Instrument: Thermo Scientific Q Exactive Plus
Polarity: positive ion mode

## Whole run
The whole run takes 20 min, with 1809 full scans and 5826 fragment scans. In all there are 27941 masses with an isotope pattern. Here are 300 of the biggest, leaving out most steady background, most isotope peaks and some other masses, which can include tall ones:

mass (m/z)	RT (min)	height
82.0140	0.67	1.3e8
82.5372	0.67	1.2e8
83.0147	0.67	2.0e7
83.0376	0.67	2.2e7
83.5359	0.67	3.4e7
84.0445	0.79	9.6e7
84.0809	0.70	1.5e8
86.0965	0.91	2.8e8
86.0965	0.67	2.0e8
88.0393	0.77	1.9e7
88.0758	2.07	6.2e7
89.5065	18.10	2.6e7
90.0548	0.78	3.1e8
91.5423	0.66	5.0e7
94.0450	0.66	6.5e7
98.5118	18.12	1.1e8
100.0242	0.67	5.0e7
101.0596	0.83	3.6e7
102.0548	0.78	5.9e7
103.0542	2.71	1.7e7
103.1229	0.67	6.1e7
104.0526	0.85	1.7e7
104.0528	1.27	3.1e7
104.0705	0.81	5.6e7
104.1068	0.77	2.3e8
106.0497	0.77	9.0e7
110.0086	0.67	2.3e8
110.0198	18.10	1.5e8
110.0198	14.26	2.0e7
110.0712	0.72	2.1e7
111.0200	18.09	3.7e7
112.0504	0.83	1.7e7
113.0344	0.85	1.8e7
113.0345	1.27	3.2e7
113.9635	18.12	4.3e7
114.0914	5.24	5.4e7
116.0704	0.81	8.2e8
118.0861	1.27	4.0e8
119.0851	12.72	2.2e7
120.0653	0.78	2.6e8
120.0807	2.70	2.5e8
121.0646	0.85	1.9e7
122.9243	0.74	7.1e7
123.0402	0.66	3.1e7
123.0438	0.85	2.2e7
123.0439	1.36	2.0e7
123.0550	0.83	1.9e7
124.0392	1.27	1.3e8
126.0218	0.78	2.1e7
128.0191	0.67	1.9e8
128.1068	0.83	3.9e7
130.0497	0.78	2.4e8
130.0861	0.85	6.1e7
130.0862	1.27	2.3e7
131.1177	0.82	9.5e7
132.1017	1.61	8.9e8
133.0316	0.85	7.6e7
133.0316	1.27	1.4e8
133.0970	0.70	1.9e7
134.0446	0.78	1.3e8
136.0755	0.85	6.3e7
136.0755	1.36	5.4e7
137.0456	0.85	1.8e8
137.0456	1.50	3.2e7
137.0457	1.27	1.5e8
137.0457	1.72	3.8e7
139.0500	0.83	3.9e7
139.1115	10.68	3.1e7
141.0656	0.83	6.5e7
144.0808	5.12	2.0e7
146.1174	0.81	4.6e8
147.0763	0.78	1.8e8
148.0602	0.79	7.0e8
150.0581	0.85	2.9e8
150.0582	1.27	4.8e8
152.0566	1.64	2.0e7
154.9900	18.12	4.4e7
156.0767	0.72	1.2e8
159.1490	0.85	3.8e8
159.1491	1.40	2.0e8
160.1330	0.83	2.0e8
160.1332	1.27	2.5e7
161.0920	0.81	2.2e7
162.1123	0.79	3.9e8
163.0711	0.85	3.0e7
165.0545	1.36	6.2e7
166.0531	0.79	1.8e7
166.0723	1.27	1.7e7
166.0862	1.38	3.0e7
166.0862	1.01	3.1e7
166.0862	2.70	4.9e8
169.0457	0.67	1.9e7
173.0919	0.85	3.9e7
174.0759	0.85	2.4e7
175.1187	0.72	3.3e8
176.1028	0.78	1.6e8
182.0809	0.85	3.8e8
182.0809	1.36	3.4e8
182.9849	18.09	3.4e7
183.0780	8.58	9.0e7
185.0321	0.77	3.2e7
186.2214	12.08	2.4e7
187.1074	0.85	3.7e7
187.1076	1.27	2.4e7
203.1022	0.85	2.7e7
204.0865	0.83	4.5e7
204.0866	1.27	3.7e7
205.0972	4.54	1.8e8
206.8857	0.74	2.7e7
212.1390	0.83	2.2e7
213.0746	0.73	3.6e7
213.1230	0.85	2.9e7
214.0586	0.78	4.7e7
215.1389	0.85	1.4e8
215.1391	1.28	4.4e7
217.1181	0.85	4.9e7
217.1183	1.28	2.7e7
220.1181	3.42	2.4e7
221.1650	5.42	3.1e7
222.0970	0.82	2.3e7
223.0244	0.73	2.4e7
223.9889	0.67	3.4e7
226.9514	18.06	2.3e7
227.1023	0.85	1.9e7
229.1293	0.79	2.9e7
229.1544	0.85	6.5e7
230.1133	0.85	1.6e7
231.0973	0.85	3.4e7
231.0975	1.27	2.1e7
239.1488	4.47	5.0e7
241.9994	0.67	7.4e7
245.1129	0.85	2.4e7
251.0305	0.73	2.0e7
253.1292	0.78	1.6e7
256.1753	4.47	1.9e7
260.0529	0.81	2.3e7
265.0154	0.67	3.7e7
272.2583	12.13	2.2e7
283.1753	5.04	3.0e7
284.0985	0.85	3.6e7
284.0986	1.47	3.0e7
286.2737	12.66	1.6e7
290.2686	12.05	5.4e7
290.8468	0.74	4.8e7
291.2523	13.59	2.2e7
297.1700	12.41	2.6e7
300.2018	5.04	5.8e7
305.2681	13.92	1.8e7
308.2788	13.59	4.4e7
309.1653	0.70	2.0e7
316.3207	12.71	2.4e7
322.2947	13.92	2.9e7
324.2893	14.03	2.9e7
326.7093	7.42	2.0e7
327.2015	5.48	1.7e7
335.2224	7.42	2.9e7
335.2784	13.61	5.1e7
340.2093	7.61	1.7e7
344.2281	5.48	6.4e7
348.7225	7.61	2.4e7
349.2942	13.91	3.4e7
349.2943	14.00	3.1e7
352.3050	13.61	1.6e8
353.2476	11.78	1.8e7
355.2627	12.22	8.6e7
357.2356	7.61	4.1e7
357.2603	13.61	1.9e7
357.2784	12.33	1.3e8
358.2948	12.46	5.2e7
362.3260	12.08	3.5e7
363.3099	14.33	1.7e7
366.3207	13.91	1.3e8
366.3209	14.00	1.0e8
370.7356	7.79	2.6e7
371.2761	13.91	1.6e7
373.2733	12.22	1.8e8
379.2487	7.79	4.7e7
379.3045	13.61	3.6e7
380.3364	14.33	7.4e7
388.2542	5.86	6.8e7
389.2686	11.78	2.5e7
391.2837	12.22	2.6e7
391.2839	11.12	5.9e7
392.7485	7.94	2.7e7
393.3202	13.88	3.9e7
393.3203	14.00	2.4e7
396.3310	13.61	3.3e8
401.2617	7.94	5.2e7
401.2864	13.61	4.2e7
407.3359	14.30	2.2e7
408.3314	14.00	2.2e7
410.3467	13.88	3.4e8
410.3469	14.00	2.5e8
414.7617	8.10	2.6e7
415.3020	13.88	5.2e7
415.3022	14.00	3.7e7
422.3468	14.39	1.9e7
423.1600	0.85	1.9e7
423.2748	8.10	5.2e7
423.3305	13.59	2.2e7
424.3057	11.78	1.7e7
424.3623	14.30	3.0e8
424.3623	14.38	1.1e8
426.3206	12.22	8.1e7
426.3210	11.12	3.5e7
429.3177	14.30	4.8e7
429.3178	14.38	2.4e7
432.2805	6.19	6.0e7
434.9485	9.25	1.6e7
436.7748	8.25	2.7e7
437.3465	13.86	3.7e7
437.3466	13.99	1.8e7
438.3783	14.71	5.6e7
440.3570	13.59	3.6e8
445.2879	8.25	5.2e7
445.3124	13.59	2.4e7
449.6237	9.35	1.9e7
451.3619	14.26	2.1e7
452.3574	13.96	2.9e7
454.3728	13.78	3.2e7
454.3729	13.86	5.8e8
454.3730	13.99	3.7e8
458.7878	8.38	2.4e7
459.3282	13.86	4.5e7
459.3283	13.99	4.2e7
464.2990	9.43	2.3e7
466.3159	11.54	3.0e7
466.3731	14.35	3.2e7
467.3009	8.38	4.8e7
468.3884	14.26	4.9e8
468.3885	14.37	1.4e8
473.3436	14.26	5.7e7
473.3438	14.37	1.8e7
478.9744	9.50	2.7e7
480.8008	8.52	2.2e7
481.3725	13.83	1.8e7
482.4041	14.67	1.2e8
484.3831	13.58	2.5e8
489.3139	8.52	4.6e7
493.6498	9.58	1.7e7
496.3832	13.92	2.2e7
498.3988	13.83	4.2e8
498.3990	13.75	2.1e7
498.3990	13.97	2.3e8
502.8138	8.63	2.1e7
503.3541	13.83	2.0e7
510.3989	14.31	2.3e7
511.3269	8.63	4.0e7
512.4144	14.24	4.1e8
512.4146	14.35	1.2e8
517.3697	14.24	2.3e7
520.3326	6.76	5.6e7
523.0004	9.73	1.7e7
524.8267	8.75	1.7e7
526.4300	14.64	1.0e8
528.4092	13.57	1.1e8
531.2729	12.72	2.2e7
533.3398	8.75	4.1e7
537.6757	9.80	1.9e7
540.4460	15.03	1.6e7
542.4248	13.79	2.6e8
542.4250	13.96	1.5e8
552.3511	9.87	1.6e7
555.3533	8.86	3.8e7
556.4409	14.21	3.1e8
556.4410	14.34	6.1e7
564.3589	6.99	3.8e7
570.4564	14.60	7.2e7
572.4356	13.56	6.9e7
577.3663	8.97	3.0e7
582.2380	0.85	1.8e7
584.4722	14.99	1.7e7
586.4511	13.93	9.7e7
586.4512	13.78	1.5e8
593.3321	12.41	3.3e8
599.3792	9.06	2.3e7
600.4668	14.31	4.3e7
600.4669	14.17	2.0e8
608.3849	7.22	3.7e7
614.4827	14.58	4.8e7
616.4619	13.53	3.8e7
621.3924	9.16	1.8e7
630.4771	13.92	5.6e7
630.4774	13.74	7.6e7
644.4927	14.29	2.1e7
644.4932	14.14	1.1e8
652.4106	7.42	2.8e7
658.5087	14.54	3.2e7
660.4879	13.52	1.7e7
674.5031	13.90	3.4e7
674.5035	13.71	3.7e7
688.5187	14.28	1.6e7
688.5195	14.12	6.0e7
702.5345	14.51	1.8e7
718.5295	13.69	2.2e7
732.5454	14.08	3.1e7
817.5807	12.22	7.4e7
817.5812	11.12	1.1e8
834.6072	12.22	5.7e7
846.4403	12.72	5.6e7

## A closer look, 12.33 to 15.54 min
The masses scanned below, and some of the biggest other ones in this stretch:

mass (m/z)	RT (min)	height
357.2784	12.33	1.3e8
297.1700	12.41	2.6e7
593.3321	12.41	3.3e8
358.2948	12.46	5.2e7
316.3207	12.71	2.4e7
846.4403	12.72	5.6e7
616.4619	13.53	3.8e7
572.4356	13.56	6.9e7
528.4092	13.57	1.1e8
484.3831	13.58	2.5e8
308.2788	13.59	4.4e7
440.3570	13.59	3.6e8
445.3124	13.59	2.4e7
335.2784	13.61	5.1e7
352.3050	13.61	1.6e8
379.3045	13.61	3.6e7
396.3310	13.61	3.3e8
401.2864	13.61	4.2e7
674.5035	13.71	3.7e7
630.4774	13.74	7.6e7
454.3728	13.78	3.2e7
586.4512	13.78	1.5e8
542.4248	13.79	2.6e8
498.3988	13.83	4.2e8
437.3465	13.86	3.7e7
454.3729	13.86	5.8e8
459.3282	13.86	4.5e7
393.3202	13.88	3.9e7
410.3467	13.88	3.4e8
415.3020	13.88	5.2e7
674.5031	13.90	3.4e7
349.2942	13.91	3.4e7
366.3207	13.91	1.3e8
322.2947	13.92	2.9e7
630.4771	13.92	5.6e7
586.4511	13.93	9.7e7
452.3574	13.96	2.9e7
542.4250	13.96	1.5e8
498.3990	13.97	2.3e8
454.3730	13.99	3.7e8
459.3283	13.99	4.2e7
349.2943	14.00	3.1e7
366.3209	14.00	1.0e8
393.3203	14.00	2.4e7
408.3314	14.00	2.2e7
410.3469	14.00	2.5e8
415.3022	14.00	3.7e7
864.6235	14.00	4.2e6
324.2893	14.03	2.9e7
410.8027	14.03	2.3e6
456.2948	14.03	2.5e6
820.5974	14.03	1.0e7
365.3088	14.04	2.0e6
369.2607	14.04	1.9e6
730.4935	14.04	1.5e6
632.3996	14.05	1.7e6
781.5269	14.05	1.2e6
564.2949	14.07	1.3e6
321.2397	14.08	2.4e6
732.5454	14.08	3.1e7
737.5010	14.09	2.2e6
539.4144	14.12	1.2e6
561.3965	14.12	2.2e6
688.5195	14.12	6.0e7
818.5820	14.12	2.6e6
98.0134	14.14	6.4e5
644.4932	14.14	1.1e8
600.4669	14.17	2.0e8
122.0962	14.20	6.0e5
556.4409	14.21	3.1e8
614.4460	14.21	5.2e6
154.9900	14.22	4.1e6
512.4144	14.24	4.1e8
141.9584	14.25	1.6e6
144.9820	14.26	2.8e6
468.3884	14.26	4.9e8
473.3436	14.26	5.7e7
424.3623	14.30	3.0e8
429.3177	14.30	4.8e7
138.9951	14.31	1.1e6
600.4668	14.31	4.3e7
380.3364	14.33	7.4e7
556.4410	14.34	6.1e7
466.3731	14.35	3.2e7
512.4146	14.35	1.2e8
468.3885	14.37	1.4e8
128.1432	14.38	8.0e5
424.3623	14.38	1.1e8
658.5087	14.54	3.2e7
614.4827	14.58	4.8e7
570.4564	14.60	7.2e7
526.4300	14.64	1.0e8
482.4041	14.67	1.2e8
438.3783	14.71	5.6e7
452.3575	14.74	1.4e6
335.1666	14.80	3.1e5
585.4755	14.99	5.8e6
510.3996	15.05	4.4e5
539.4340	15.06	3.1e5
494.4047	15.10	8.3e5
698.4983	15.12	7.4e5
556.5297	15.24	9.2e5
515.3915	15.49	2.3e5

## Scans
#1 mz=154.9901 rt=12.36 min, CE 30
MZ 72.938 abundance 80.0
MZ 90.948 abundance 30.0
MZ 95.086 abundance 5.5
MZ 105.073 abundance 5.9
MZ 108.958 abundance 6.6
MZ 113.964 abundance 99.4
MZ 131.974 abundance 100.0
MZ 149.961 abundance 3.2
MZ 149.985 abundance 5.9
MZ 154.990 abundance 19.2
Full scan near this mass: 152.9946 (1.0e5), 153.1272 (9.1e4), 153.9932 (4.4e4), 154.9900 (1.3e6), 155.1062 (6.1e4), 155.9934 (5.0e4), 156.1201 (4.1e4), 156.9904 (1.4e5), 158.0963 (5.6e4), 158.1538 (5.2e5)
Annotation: Likely inorganic or metal-containing ion.

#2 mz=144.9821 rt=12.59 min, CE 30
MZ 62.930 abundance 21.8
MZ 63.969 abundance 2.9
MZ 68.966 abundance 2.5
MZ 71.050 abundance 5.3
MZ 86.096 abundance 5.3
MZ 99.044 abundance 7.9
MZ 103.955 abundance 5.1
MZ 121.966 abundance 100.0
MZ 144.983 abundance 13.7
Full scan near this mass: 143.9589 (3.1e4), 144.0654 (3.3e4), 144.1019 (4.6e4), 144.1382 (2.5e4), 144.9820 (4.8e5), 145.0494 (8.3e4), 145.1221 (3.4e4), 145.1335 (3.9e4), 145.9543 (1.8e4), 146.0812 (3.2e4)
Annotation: Likely inorganic or metal-containing ion.

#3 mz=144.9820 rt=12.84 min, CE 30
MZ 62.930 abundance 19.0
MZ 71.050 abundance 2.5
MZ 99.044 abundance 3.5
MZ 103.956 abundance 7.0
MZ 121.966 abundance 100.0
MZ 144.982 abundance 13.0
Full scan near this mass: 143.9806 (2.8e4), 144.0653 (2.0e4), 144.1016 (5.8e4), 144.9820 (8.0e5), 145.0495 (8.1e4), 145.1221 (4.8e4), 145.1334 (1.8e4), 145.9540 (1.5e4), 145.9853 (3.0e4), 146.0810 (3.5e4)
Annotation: Likely inorganic or metal-containing ion.

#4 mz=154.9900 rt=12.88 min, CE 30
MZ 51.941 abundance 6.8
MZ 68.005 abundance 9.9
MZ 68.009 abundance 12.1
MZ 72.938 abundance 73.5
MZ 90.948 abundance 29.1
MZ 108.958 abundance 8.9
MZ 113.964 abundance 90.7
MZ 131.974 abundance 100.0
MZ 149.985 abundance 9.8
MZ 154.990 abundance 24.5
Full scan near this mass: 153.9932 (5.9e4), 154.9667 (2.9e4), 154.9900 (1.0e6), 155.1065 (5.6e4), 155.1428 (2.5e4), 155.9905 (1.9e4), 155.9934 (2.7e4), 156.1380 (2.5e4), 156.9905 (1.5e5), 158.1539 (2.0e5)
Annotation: Likely inorganic or metal-containing ion.

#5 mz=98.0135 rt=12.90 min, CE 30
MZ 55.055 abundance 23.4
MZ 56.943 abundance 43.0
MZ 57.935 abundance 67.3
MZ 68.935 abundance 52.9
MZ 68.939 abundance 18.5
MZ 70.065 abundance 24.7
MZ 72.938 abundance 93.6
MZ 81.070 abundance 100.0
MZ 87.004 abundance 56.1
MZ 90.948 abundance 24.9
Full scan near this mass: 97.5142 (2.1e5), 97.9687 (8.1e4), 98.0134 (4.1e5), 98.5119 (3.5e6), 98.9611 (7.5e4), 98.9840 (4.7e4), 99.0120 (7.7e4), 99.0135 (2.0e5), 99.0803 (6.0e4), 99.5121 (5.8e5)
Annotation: No confident match or formula. The spectrum may be mixed.

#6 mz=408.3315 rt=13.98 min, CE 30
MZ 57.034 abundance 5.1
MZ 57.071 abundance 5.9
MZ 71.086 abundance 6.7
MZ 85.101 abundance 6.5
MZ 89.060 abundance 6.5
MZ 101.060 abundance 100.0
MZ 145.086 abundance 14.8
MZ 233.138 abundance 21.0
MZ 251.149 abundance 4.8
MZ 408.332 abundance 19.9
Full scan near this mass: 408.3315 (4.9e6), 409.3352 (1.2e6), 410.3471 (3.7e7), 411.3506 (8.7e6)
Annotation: Ion C21H46NO6+, likely [M+NH4]+ of C21H42O6; structure open.
Fragment ions:
  408.332 precursor
  251.149 C11H23O6+ (C10H23N lost)
  145.086 C7H13O3+
  101.060 C5H9O2+
  85.101 C6H13+
  71.086 C5H11+
  57.071 C4H9+
  57.034 C3H5O+

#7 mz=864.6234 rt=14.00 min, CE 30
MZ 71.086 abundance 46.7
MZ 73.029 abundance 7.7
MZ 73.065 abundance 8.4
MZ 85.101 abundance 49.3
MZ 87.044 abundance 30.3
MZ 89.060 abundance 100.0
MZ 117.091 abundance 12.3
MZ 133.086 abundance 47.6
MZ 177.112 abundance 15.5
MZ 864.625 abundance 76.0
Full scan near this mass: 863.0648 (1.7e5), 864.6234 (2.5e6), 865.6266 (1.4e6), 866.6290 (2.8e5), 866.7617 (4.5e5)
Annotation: Ion C42H90NO16+, likely [M+NH4]+ of C42H86O16; structure open.
Fragment ions:
  864.625 precursor
  177.112 C8H17O4+
  117.091 C6H13O2+
  89.060 C4H9O2+
  87.044 C4H7O2+
  85.101 C6H13+
  73.065 C4H9O+
  73.029 C3H5O2+
  71.086 C5H11+

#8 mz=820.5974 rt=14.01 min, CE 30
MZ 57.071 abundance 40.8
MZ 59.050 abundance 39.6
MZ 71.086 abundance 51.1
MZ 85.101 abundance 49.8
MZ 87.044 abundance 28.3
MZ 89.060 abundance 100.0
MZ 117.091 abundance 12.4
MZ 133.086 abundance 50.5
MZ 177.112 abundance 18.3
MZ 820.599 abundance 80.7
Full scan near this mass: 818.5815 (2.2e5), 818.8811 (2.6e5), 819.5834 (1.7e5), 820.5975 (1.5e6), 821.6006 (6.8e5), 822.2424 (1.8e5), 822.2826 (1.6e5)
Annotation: Ion C40H86NO15+, likely [M+NH4]+ of C40H82O15; structure open.
Fragment ions:
  820.599 precursor
  177.112 C8H17O4+
  117.091 C6H13O2+
  89.060 C4H9O2+
  87.044 C4H7O2+
  85.101 C6H13+
  71.086 C5H11+
  59.050 C3H7O+
  57.071 C4H9+

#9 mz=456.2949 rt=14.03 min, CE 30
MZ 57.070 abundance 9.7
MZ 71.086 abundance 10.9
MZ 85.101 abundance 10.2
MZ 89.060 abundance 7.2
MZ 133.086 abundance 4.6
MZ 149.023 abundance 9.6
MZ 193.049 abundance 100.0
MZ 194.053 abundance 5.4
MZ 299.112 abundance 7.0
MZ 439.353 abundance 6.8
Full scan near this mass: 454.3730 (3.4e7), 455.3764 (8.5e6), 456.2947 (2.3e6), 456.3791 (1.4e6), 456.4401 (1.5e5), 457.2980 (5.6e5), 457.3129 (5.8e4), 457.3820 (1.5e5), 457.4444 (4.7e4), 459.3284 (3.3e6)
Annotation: Fragments with one fitting formula: 89.060 C4H9O2+, 85.101 C6H13+, 71.086 C5H11+, 57.070 C4H9+.

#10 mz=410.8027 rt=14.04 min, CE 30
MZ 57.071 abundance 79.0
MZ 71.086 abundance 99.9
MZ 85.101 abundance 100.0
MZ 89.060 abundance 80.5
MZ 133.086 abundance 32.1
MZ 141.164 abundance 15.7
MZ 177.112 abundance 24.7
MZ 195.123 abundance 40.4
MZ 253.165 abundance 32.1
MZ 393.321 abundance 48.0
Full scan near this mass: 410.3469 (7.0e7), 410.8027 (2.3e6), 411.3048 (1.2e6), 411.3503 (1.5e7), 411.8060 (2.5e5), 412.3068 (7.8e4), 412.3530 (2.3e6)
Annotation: Fragments with one fitting formula: 141.164 C10H21+, 89.060 C4H9O2+, 85.101 C6H13+, 71.086 C5H11+, 57.071 C4H9+. Commonly read as 89.060 (polyethylene glycol unit), though other structures fit. The spectrum may be mixed.

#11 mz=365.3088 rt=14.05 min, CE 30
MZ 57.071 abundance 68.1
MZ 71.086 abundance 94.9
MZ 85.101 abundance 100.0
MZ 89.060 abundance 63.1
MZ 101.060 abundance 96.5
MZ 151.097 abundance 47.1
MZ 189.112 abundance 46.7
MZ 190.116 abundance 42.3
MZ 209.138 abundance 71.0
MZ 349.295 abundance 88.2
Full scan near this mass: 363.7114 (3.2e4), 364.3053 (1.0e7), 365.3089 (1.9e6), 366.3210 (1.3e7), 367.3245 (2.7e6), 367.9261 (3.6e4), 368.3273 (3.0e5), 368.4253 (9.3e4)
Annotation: Ion C19H42NO5+, likely [M+NH4]+ of C19H38O5; structure open. What was isolated is the M+1 isotope of that ion.

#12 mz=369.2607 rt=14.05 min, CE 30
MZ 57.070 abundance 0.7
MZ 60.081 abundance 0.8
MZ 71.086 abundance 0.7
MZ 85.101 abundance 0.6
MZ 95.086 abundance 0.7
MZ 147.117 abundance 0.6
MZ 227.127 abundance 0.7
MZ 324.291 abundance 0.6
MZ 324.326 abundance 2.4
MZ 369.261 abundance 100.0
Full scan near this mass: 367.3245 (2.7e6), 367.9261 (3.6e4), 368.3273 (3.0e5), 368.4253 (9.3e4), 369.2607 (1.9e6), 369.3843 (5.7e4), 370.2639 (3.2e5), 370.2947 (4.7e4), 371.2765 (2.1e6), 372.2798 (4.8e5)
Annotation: Ion formula C19H38NaO5+; adduct and structure open. This ion alone may not settle the call.

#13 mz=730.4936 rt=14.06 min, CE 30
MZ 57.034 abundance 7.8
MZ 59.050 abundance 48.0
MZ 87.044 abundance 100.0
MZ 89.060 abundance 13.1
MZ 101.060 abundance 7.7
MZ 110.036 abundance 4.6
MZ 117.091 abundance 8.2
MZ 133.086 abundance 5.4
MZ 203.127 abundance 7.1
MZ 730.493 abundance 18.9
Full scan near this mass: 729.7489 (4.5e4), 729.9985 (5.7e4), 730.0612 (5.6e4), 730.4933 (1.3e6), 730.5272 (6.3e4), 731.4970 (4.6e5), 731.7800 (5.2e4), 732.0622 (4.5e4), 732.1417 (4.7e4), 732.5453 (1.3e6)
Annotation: Candidate ion formulas, none certain: C35H72NO14+, score 0.58. If right, neutral C35H68O14, [M+NH4]+. Assuming C35H72NO14+: fragments: 203.127 C10H19O4+, 117.091 C6H13O2+, 101.060 C5H9O2+, 89.060 C4H9O2+, 87.044 C4H7O2+, 59.050 C3H7O+, 57.034 C3H5O+.

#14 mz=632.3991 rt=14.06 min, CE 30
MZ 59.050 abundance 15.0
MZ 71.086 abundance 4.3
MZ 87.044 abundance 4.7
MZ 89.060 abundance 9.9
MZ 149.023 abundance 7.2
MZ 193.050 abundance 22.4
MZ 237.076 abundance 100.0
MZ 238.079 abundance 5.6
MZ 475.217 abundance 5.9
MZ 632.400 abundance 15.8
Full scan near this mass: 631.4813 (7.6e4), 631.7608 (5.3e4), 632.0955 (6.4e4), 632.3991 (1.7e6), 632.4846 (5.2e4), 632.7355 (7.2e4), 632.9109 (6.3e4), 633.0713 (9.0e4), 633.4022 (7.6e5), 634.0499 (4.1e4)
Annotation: Fragments with one fitting formula: 89.060 C4H9O2+, 59.050 C3H7O+.

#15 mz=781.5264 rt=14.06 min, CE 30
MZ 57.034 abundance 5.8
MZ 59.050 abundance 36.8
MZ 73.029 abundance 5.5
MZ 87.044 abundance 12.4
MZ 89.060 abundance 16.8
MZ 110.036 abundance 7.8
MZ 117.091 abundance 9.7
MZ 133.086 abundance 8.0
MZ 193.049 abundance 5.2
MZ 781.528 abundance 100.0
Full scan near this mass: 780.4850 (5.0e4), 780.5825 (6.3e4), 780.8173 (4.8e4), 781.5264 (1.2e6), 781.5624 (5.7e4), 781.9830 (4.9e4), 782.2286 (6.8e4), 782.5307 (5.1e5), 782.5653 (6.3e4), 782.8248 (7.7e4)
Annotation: Ion C38H78NaO14+, likely [M+Na]+ of C38H78O14; structure open. Class: Organooxygen compounds. This ion alone may not settle the call.
Fragment ions:
  781.528 precursor
  193.049 C10H9O4+
  117.091 C6H13O2+
  110.036 C6H6O2+•
  89.060 C4H9O2+
  87.044 C4H7O2+
  73.029 C3H5O2+
  59.050 C3H7O+
  57.034 C3H5O+

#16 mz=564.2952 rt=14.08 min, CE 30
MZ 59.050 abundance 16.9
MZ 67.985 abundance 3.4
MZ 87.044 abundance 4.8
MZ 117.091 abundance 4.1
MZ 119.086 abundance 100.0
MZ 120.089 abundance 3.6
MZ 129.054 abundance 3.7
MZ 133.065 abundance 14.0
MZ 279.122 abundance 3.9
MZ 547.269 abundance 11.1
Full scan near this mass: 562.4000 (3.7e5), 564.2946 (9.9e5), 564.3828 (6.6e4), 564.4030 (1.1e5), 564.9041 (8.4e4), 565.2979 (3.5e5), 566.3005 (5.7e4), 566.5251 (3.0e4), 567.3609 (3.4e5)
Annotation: Best ion formula, uncertain: C33H42NO7+.
Fragment ions:
  547.269 C33H39O7+ (NH3 lost)
  133.065 C9H9O+
  119.086 C9H11+
  117.091 C6H13O2+
  87.044 C4H7O2+
  59.050 C3H7O+

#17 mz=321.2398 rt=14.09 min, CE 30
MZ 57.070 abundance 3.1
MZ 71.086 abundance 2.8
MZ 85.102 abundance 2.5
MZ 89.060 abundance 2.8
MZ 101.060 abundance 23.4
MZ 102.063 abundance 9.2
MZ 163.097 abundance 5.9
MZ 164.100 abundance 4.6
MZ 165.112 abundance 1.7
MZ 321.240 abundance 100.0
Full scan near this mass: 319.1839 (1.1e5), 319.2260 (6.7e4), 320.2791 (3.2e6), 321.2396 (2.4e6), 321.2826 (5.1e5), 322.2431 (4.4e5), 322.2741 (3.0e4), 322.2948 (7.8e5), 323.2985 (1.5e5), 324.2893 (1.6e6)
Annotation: Ion C18H34NaO3+, likely [M+Na]+ of C18H34O3; structure open. Class: Fatty Acyls. This ion alone may not settle the call.
Fragment ions:
  321.240 precursor
  101.060 C5H9O2+
  85.102 C6H13+
  71.086 C5H11+
  57.070 C4H9+

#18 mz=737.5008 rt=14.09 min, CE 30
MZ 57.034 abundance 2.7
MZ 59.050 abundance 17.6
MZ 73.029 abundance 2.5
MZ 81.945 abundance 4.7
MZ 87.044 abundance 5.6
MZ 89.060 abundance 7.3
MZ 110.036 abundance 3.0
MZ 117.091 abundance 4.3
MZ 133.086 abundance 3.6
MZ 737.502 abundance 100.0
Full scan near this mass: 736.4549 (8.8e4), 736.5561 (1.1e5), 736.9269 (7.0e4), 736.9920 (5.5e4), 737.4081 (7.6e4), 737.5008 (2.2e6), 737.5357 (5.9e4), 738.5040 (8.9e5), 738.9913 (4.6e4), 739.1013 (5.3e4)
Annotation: Ion C36H74NaO13+, likely [M+Na]+ of C36H74O13; structure open. This ion alone may not settle the call.
Fragment ions:
  737.502 precursor
  117.091 C6H13O2+
  110.036 C6H6O2+•
  89.060 C4H9O2+
  87.044 C4H7O2+
  73.029 C3H5O2+
  59.050 C3H7O+
  57.034 C3H5O+

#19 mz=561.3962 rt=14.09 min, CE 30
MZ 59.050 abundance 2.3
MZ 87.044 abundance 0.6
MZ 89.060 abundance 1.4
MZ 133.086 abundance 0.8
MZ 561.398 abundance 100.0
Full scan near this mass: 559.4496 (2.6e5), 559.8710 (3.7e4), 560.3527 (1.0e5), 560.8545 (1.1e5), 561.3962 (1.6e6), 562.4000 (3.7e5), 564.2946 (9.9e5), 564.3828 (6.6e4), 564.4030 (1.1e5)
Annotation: [M+Na]+ of C28H58O9; a weak lead is CCCCCCCCCCOCC(C)OCC(C)OCCOCCOCCOCCOCCOCCO or something close to it. Class: Organooxygen compounds. This ion alone may not settle the call.
Fragment ions:
  561.398 precursor
  89.060 C4H9O2+
  87.044 C4H7O2+
  59.050 C3H7O+

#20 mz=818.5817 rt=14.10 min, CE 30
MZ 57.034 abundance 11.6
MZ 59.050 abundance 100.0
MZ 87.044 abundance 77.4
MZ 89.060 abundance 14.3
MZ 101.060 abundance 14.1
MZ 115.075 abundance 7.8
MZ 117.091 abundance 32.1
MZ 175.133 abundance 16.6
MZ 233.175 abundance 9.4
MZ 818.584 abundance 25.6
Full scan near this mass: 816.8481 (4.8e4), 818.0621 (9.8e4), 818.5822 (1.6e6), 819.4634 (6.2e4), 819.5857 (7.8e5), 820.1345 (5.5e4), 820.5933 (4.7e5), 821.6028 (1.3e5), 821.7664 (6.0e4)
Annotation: Best ion formula, uncertain: C40H84NO15+. The call may need more than this one scan.
Fragment ions:
  818.584 precursor
  233.175 C12H25O4+
  175.133 C9H19O3+
  117.091 C6H13O2+
  115.075 C6H11O2+
  101.060 C5H9O2+
  89.060 C4H9O2+
  87.044 C4H7O2+
  59.050 C3H7O+
  57.034 C3H5O+
Possible structures for C40H80O15 [M+NH4]+ (probability):
  CCCCCCCCCCCCCC(=O)OCCOCCOCCOCCOCCOCCOCCOCCOCCOCCOCCOCCOCCO (0.48)
  something else (0.52)

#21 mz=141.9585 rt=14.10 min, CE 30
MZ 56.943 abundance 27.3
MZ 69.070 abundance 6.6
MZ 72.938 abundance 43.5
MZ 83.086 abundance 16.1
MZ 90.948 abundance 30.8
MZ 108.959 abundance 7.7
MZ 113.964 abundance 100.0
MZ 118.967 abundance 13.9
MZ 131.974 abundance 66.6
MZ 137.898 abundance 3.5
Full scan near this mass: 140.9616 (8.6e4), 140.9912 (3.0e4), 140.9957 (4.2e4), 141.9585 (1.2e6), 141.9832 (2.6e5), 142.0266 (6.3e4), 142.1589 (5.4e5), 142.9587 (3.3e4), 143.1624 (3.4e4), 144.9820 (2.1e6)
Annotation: Likely inorganic or metal-containing ion.

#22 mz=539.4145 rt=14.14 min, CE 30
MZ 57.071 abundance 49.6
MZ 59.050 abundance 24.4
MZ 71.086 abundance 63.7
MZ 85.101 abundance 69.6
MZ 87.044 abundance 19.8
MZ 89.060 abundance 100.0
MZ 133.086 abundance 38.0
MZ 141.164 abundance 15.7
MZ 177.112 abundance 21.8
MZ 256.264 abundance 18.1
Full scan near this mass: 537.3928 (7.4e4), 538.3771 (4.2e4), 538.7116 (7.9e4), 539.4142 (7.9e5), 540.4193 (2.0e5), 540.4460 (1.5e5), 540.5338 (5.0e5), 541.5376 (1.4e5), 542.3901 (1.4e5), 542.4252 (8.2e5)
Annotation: Elutes with scan 19, and together they fit one molecule, C28H58O9, as [M+Na]+ there and [M+H]+ here. Without that clue: [M+H]+ of C28H58O9; a weak lead is Octaethylene glycol monododecyl ether, CCCCCCCCCCCCOCCOCCOCCOCCOCCOCCOCCOCCO or something close to it. Class: Organooxygen compounds.
Fragment ions:
  177.112 C8H17O4+
  141.164 C10H21+
  89.060 C4H9O2+
  87.044 C4H7O2+
  85.101 C6H13+
  71.086 C5H11+
  59.050 C3H7O+
  57.071 C4H9+

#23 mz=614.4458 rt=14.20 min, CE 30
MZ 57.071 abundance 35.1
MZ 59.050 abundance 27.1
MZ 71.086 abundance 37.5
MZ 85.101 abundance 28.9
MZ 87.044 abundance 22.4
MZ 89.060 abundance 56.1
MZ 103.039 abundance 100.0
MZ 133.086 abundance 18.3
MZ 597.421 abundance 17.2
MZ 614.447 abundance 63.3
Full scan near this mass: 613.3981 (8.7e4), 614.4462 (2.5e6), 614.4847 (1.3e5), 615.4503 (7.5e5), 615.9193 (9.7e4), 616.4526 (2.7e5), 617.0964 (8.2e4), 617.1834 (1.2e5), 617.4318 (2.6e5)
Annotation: Likely CCCCCCCCCCCCOCCOCCOCCOCCOCCOCCOCCOCCOCC(=O)O or a close isomer (C30H60O11, [M+NH4]+). Class: Carboxylic acids and derivatives.
Fragment ions:
  614.447 precursor
  597.421 C30H61O11+ (NH3 lost)
  103.039 C4H7O3+
  89.060 C4H9O2+
  87.044 C4H7O2+
  85.101 C6H13+
  71.086 C5H11+
  59.050 C3H7O+
  57.071 C4H9+

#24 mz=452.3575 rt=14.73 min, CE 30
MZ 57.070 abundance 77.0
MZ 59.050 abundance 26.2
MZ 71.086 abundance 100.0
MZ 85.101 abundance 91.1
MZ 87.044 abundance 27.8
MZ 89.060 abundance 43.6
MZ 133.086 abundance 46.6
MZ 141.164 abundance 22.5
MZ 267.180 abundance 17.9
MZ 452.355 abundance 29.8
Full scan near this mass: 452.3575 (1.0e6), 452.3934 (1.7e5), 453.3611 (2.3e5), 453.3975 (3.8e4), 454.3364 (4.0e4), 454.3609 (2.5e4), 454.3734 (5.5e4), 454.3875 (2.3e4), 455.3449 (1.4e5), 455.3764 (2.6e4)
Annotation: Ion C23H50NO7+, likely [M+NH4]+ of C23H46O7; structure open.
Fragment ions:
  452.355 precursor
  267.180 C12H27O6+ (C11H23NO lost)
  141.164 C10H21+
  89.060 C4H9O2+
  87.044 C4H7O2+
  85.101 C6H13+
  71.086 C5H11+
  59.050 C3H7O+
  57.070 C4H9+

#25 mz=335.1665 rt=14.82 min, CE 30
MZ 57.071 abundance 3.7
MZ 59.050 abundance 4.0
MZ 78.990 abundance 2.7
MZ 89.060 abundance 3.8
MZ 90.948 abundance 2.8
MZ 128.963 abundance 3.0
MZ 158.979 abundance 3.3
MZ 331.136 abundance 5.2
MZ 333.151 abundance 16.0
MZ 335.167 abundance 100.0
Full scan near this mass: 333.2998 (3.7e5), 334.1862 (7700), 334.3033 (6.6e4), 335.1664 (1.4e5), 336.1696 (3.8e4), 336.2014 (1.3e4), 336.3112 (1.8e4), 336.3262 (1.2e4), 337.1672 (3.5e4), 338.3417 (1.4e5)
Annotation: Fragments with one fitting formula: 89.060 C4H9O2+, 57.071 C4H9+. Commonly read as 89.060 (polyethylene glycol unit), though other structures fit.

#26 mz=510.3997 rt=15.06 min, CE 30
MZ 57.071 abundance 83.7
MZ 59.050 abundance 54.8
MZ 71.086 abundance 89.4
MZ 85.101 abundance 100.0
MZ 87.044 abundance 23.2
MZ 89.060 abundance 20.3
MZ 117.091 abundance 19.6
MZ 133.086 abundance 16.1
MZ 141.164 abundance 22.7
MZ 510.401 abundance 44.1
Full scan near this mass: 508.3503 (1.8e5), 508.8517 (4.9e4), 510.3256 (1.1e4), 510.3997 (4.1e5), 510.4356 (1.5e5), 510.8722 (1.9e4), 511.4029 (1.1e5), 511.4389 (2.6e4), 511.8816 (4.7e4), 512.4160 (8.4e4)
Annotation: Ion C26H56NO8+, likely [M+NH4]+ of C26H52O8; structure open.
Fragment ions:
  510.401 precursor
  141.164 C10H21+
  117.091 C6H13O2+
  89.060 C4H9O2+
  87.044 C4H7O2+
  85.101 C6H13+
  71.086 C5H11+
  59.050 C3H7O+
  57.071 C4H9+

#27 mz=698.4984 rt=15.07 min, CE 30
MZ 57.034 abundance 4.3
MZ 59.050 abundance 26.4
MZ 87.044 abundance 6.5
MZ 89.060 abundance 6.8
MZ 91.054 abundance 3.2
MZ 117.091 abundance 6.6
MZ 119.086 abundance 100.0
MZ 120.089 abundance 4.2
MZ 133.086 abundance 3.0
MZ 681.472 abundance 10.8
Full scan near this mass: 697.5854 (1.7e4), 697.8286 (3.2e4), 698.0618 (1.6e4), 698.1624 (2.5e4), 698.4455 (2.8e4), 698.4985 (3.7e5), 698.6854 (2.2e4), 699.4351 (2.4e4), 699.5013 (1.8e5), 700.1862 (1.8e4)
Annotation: Best ion formula, uncertain: C42H68NO7+. A better scan would help confirm this.
Fragment ions:
  681.472 C42H65O7+ (NH3 lost)
  119.086 C9H11+
  117.091 C6H13O2+
  87.044 C4H7O2+
  59.050 C3H7O+
  57.034 C3H5O+

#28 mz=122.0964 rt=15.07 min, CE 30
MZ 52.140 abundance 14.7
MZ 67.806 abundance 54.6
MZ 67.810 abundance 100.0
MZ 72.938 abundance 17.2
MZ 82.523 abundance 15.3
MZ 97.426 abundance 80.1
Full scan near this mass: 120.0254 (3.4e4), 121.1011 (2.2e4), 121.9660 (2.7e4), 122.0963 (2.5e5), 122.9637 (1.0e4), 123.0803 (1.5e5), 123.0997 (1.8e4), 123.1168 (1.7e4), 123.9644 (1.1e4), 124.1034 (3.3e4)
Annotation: Best ion formula, uncertain: C8H12N+. A better scan would help confirm this. Much of the strong signal is not assigned to this ion.

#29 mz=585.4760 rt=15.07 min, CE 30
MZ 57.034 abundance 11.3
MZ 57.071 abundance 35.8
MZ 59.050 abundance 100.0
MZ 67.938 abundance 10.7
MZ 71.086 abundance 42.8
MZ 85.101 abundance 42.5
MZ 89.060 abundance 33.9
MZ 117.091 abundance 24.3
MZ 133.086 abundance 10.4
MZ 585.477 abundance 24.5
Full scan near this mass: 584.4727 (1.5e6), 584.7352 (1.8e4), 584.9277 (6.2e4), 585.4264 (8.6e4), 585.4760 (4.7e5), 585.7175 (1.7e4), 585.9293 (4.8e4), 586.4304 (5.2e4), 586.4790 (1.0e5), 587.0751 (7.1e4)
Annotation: Ion C30H66NO9+, likely [M+NH4]+ of C30H62O9; structure open. Class: Organooxygen compounds. What was isolated is the M+1 isotope of that ion.

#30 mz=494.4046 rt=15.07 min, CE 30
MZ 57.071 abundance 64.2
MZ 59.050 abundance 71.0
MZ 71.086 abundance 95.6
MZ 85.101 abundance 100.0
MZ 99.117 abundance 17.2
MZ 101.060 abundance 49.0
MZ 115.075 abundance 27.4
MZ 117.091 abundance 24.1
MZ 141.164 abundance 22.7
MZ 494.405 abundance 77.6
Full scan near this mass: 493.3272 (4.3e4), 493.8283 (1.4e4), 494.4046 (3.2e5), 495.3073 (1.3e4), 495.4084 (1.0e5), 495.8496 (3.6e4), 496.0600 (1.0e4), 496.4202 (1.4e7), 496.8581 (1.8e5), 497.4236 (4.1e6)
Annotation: Ion C26H56NO7+, likely [M+NH4]+ of C26H52O7; structure open.
Fragment ions:
  494.405 precursor
  141.164 C10H21+
  117.091 C6H13O2+
  115.075 C6H11O2+
  101.060 C5H9O2+
  99.117 C7H15+
  85.101 C6H13+
  71.086 C5H11+
  59.050 C3H7O+
  57.071 C4H9+

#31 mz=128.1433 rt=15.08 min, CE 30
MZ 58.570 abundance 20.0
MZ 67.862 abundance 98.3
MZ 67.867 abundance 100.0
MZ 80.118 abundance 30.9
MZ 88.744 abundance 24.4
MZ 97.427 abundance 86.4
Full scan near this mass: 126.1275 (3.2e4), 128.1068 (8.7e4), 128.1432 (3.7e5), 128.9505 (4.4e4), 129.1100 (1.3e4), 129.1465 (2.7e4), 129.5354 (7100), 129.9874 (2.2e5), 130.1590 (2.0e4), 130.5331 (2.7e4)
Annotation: Ion formula C8H18N+; adduct and structure open. A better scan would help confirm this. Much of the strong signal is not assigned to this ion.

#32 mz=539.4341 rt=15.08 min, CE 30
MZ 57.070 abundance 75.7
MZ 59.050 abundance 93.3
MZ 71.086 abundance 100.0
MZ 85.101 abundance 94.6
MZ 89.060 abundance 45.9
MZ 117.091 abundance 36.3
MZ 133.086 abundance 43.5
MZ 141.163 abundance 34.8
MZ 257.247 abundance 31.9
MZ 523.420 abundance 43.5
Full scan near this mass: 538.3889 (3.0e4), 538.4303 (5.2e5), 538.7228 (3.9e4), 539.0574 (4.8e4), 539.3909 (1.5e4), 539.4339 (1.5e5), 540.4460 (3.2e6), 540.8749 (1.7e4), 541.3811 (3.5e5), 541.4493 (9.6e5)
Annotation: Ion C28H60NO8+, likely [M+NH4]+ of C28H56O8; structure open. Class: Organooxygen compounds. What was isolated is the M+1 isotope of that ion.

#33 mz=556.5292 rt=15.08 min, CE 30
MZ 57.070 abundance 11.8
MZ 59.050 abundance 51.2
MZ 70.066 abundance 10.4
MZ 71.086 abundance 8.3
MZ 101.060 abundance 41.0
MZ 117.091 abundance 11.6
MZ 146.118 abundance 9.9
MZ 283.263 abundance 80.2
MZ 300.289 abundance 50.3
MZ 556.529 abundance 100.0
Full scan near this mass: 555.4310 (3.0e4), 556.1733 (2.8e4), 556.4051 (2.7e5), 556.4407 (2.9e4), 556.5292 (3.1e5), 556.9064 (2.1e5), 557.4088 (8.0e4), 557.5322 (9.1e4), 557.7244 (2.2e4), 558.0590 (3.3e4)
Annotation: Best ion formula, uncertain: C34H70NO4+. The spectrum may be mixed.
Fragment ions:
  556.529 precursor
  300.289 C18H38NO2+
  283.263 C18H35O2+
  146.118 C7H16NO2+
  117.091 C6H13O2+
  101.060 C5H9O2+
  71.086 C5H11+
  70.066 C4H8N+
  59.050 C3H7O+
  57.070 C4H9+
Possible structures for C34H69NO4 [M+H]+ (probability):
  CCCCCCCCCCCCCCCC(=O)OCCN(CCCCCCCCCCCC)CCOCCO (in silico) (0.11)
  something else (0.89)

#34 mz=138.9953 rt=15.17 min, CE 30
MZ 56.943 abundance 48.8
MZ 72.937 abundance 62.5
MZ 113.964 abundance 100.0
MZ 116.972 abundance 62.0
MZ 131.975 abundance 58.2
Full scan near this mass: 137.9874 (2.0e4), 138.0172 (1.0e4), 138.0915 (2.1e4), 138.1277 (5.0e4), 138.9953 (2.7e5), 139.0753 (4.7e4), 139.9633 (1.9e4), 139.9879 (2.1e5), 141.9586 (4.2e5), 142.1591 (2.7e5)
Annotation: Likely inorganic or metal-containing ion.

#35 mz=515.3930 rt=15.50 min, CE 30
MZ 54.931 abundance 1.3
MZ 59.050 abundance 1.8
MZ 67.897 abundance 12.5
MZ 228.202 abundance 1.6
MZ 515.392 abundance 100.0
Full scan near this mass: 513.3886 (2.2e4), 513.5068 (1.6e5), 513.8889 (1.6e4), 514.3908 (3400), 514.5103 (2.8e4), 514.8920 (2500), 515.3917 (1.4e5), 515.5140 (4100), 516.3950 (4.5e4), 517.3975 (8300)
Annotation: Ion formula C27H56NaO7+; adduct and structure open. This ion alone may not settle the call.

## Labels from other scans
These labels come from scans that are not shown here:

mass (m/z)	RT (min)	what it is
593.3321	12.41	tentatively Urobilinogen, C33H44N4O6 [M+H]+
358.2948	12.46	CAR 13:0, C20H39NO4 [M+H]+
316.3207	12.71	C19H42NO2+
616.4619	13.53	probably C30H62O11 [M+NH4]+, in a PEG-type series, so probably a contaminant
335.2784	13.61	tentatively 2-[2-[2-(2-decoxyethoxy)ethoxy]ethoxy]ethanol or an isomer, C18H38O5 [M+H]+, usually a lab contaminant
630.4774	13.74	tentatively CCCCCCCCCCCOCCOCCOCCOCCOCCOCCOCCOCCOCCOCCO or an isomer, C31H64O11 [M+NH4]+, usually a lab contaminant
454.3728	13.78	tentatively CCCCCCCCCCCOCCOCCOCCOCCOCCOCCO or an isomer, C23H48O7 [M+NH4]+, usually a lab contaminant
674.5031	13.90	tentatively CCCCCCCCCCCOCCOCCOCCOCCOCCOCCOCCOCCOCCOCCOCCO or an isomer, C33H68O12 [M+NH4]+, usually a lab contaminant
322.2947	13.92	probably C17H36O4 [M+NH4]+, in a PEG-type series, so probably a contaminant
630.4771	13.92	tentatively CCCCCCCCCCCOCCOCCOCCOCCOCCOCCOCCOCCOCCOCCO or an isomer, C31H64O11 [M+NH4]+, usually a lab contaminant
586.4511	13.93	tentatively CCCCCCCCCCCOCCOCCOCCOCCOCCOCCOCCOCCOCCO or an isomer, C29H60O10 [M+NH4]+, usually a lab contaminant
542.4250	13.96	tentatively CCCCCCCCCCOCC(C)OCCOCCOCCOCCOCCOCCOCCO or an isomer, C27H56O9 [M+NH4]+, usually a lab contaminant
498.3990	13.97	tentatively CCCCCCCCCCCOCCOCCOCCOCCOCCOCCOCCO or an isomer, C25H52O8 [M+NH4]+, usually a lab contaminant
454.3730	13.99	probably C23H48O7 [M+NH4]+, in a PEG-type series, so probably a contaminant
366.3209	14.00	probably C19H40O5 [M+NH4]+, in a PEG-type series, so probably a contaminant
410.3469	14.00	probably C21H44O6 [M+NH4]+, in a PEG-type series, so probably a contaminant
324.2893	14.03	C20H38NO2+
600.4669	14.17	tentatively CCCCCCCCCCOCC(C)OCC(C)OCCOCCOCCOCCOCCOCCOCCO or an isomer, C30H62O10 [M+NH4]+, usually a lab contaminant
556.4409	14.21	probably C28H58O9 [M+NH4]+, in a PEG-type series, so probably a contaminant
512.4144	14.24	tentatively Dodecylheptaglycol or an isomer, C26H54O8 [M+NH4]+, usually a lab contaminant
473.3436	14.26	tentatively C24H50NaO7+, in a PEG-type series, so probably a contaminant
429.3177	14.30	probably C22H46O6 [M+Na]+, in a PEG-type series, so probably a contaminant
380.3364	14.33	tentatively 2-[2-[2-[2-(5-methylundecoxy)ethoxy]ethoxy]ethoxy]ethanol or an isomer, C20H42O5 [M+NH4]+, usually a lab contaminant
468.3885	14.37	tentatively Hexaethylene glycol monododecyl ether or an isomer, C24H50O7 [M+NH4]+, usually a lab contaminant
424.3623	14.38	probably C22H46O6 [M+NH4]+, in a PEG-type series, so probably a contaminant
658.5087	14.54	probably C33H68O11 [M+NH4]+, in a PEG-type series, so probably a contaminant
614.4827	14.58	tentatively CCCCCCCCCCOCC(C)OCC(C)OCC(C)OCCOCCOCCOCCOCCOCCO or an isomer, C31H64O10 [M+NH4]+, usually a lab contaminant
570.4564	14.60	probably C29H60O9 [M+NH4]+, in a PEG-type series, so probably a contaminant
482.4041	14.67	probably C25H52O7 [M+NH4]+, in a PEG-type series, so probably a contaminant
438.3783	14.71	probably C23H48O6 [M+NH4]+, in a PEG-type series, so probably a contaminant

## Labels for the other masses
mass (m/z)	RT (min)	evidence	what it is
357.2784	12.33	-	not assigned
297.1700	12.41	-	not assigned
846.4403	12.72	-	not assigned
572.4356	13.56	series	probably a PEG-type polymer or detergent, one of a series 44.026 Da apart in neutral mass
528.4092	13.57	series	probably a PEG-type polymer or detergent, one of a series 44.026 Da apart in neutral mass
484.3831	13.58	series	probably a PEG-type polymer or detergent, one of a series 44.026 Da apart in neutral mass
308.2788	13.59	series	probably a PEG-type polymer or detergent, one of a series 44.026 Da apart in neutral mass
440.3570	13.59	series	probably a PEG-type polymer or detergent, one of a series 44.026 Da apart in neutral mass
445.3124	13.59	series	probably a PEG-type polymer or detergent, one of a series 44.026 Da apart in neutral mass
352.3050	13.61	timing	probably [M+NH4]+ of the molecule that gives 335.2784 (C18H38O5), usually a lab contaminant
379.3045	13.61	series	probably a PEG-type polymer or detergent, one of a series 44.026 Da apart in neutral mass
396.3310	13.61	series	probably a PEG-type polymer or detergent, one of a series 44.026 Da apart in neutral mass
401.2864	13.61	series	probably a PEG-type polymer or detergent, one of a series 44.026 Da apart in neutral mass
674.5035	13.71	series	probably a PEG-type polymer or detergent, one of a series 44.026 Da apart in neutral mass
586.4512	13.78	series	probably a PEG-type polymer or detergent, one of a series 44.026 Da apart in neutral mass
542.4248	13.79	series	probably a PEG-type polymer or detergent, one of a series 44.026 Da apart in neutral mass
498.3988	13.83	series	probably a PEG-type polymer or detergent, one of a series 44.026 Da apart in neutral mass
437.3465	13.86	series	probably a PEG-type polymer or detergent, one of a series 44.026 Da apart in neutral mass
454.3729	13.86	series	probably a PEG-type polymer or detergent, one of a series 44.026 Da apart in neutral mass
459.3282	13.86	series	probably a PEG-type polymer or detergent, one of a series 44.026 Da apart in neutral mass
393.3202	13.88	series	probably a PEG-type polymer or detergent, one of a series 44.026 Da apart in neutral mass
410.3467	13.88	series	probably a PEG-type polymer or detergent, one of a series 44.026 Da apart in neutral mass
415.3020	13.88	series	probably a PEG-type polymer or detergent, one of a series 44.026 Da apart in neutral mass
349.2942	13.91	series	probably a PEG-type polymer or detergent, one of a series 44.026 Da apart in neutral mass
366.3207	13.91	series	probably a PEG-type polymer or detergent, one of a series 44.026 Da apart in neutral mass
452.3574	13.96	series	probably a PEG-type polymer or detergent, one of a series 44.026 Da apart in neutral mass
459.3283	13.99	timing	probably [M+Na]+ of the molecule that gives 454.3730 (C23H48O7), in a PEG-type series, so probably a contaminant
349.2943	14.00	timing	probably [M+H]+ of the molecule that gives 366.3209 (C19H40O5), in a PEG-type series, so probably a contaminant
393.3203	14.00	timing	probably [M+H]+ of the molecule that gives 410.3469 (C21H44O6), in a PEG-type series, so probably a contaminant
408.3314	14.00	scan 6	probably C21H42O6 [M+NH4]+, in a PEG-type series, so probably a contaminant
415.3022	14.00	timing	probably [M+Na]+ of the molecule that gives 410.3469 (C21H44O6), in a PEG-type series, so probably a contaminant
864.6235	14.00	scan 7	probably C42H86O16 [M+NH4]+, in a PEG-type series, so probably a contaminant
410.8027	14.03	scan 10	not assigned
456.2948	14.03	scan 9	not assigned
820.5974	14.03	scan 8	probably C40H82O15 [M+NH4]+, in a PEG-type series, so probably a contaminant
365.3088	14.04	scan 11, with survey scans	probably an isotope peak of 364.3052
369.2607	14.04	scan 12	probably C19H38NaO5+
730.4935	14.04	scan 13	not assigned
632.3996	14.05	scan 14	not assigned
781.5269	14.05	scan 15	probably C38H78O14 [M+Na]+
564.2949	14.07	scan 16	tentatively C33H42NO7+
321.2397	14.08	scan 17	probably C18H34O3 [M+Na]+
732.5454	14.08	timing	probably [M+NH4]+ of the molecule that gives 737.5010 (C36H74O13), in a PEG-type series, so probably a contaminant
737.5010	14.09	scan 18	probably C36H74O13 [M+Na]+, in a PEG-type series, so probably a contaminant
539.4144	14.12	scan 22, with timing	tentatively Octaethylene glycol monododecyl ether or an isomer, C28H58O9 [M+H]+, usually a lab contaminant, though it may just be [M+H]+ of the molecule that gives 561.3965 (tentatively CCCCCCCCCCOCC(C)OCC(C)OCCOCCOCCOCCOCCOCCO or an isomer), usually a lab contaminant
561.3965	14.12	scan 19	tentatively CCCCCCCCCCOCC(C)OCC(C)OCCOCCOCCOCCOCCOCCO or an isomer, C28H58O9 [M+Na]+, usually a lab contaminant
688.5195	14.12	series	probably a PEG-type polymer or detergent, one of a series 44.026 Da apart in neutral mass
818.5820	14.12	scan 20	tentatively C40H84NO15+
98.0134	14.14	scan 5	not assigned
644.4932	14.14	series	probably a PEG-type polymer or detergent, one of a series 44.026 Da apart in neutral mass
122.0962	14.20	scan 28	tentatively C8H12N+ (the spectrum may be mixed)
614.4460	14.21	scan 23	likely CCCCCCCCCCCCOCCOCCOCCOCCOCCOCCOCCOCCOCC(=O)O or an isomer, C30H60O11 [M+NH4]+, usually a lab contaminant
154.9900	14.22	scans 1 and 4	probably an inorganic or metal-containing ion
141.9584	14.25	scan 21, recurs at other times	probably an inorganic or metal-containing ion (perhaps background, or a peak's tail)
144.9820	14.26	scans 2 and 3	probably an inorganic or metal-containing ion
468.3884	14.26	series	probably a PEG-type polymer or detergent, one of a series 44.026 Da apart in neutral mass
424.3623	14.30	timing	probably [M+NH4]+ of the molecule that gives 429.3177 (C22H46O6), in a PEG-type series, so probably a contaminant
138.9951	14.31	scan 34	probably an inorganic or metal-containing ion
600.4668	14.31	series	probably a PEG-type polymer or detergent, one of a series 44.026 Da apart in neutral mass
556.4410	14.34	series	probably a PEG-type polymer or detergent, one of a series 44.026 Da apart in neutral mass
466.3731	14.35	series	probably a PEG-type polymer or detergent, one of a series 44.026 Da apart in neutral mass
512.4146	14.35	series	probably a PEG-type polymer or detergent, one of a series 44.026 Da apart in neutral mass
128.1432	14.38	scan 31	probably C8H18N+ (the spectrum may be mixed)
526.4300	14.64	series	probably a PEG-type polymer or detergent, one of a series 44.026 Da apart in neutral mass
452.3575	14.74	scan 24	probably C23H46O7 [M+NH4]+
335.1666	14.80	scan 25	not assigned
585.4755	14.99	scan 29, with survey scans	probably an isotope peak of 584.4722
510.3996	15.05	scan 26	probably C26H52O8 [M+NH4]+
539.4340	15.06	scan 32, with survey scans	probably an isotope peak of 538.4305
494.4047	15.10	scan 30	probably C26H52O7 [M+NH4]+
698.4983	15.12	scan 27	tentatively C42H68NO7+
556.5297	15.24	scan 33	tentatively C34H70NO4+ (the spectrum may be mixed)
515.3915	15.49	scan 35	probably C27H56NaO7+

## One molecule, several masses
- At 13.61 min, 2 masses probably come from one molecule, tentatively 2-[2-[2-(2-decoxyethoxy)ethoxy]ethoxy]ethanol or an isomer (C18H38O5), usually a lab contaminant: 335.2784 [M+H]+ and 352.3050 [M+NH4]+.
- At 13.99 min, 2 masses probably come from one molecule, C23H48O7, in a PEG-type series, so probably a contaminant: 454.3730 [M+NH4]+ and 459.3283 [M+Na]+.
- At 14.00 min, 3 masses probably come from one molecule, C21H44O6, in a PEG-type series, so probably a contaminant: 410.3469 [M+NH4]+, 393.3203 [M+H]+ and 415.3022 [M+Na]+.
- At 14.00 min, 2 masses probably come from one molecule, C19H40O5, in a PEG-type series, so probably a contaminant: 366.3209 [M+NH4]+ and 349.2943 [M+H]+.
- At 14.09 min, 2 masses probably come from one molecule, C36H74O13, in a PEG-type series, so probably a contaminant: 737.5010 [M+Na]+ and 732.5454 [M+NH4]+.
- At 14.30 min, 2 masses probably come from one molecule, C22H46O6, in a PEG-type series, so probably a contaminant: 429.3177 [M+Na]+ and 424.3623 [M+NH4]+.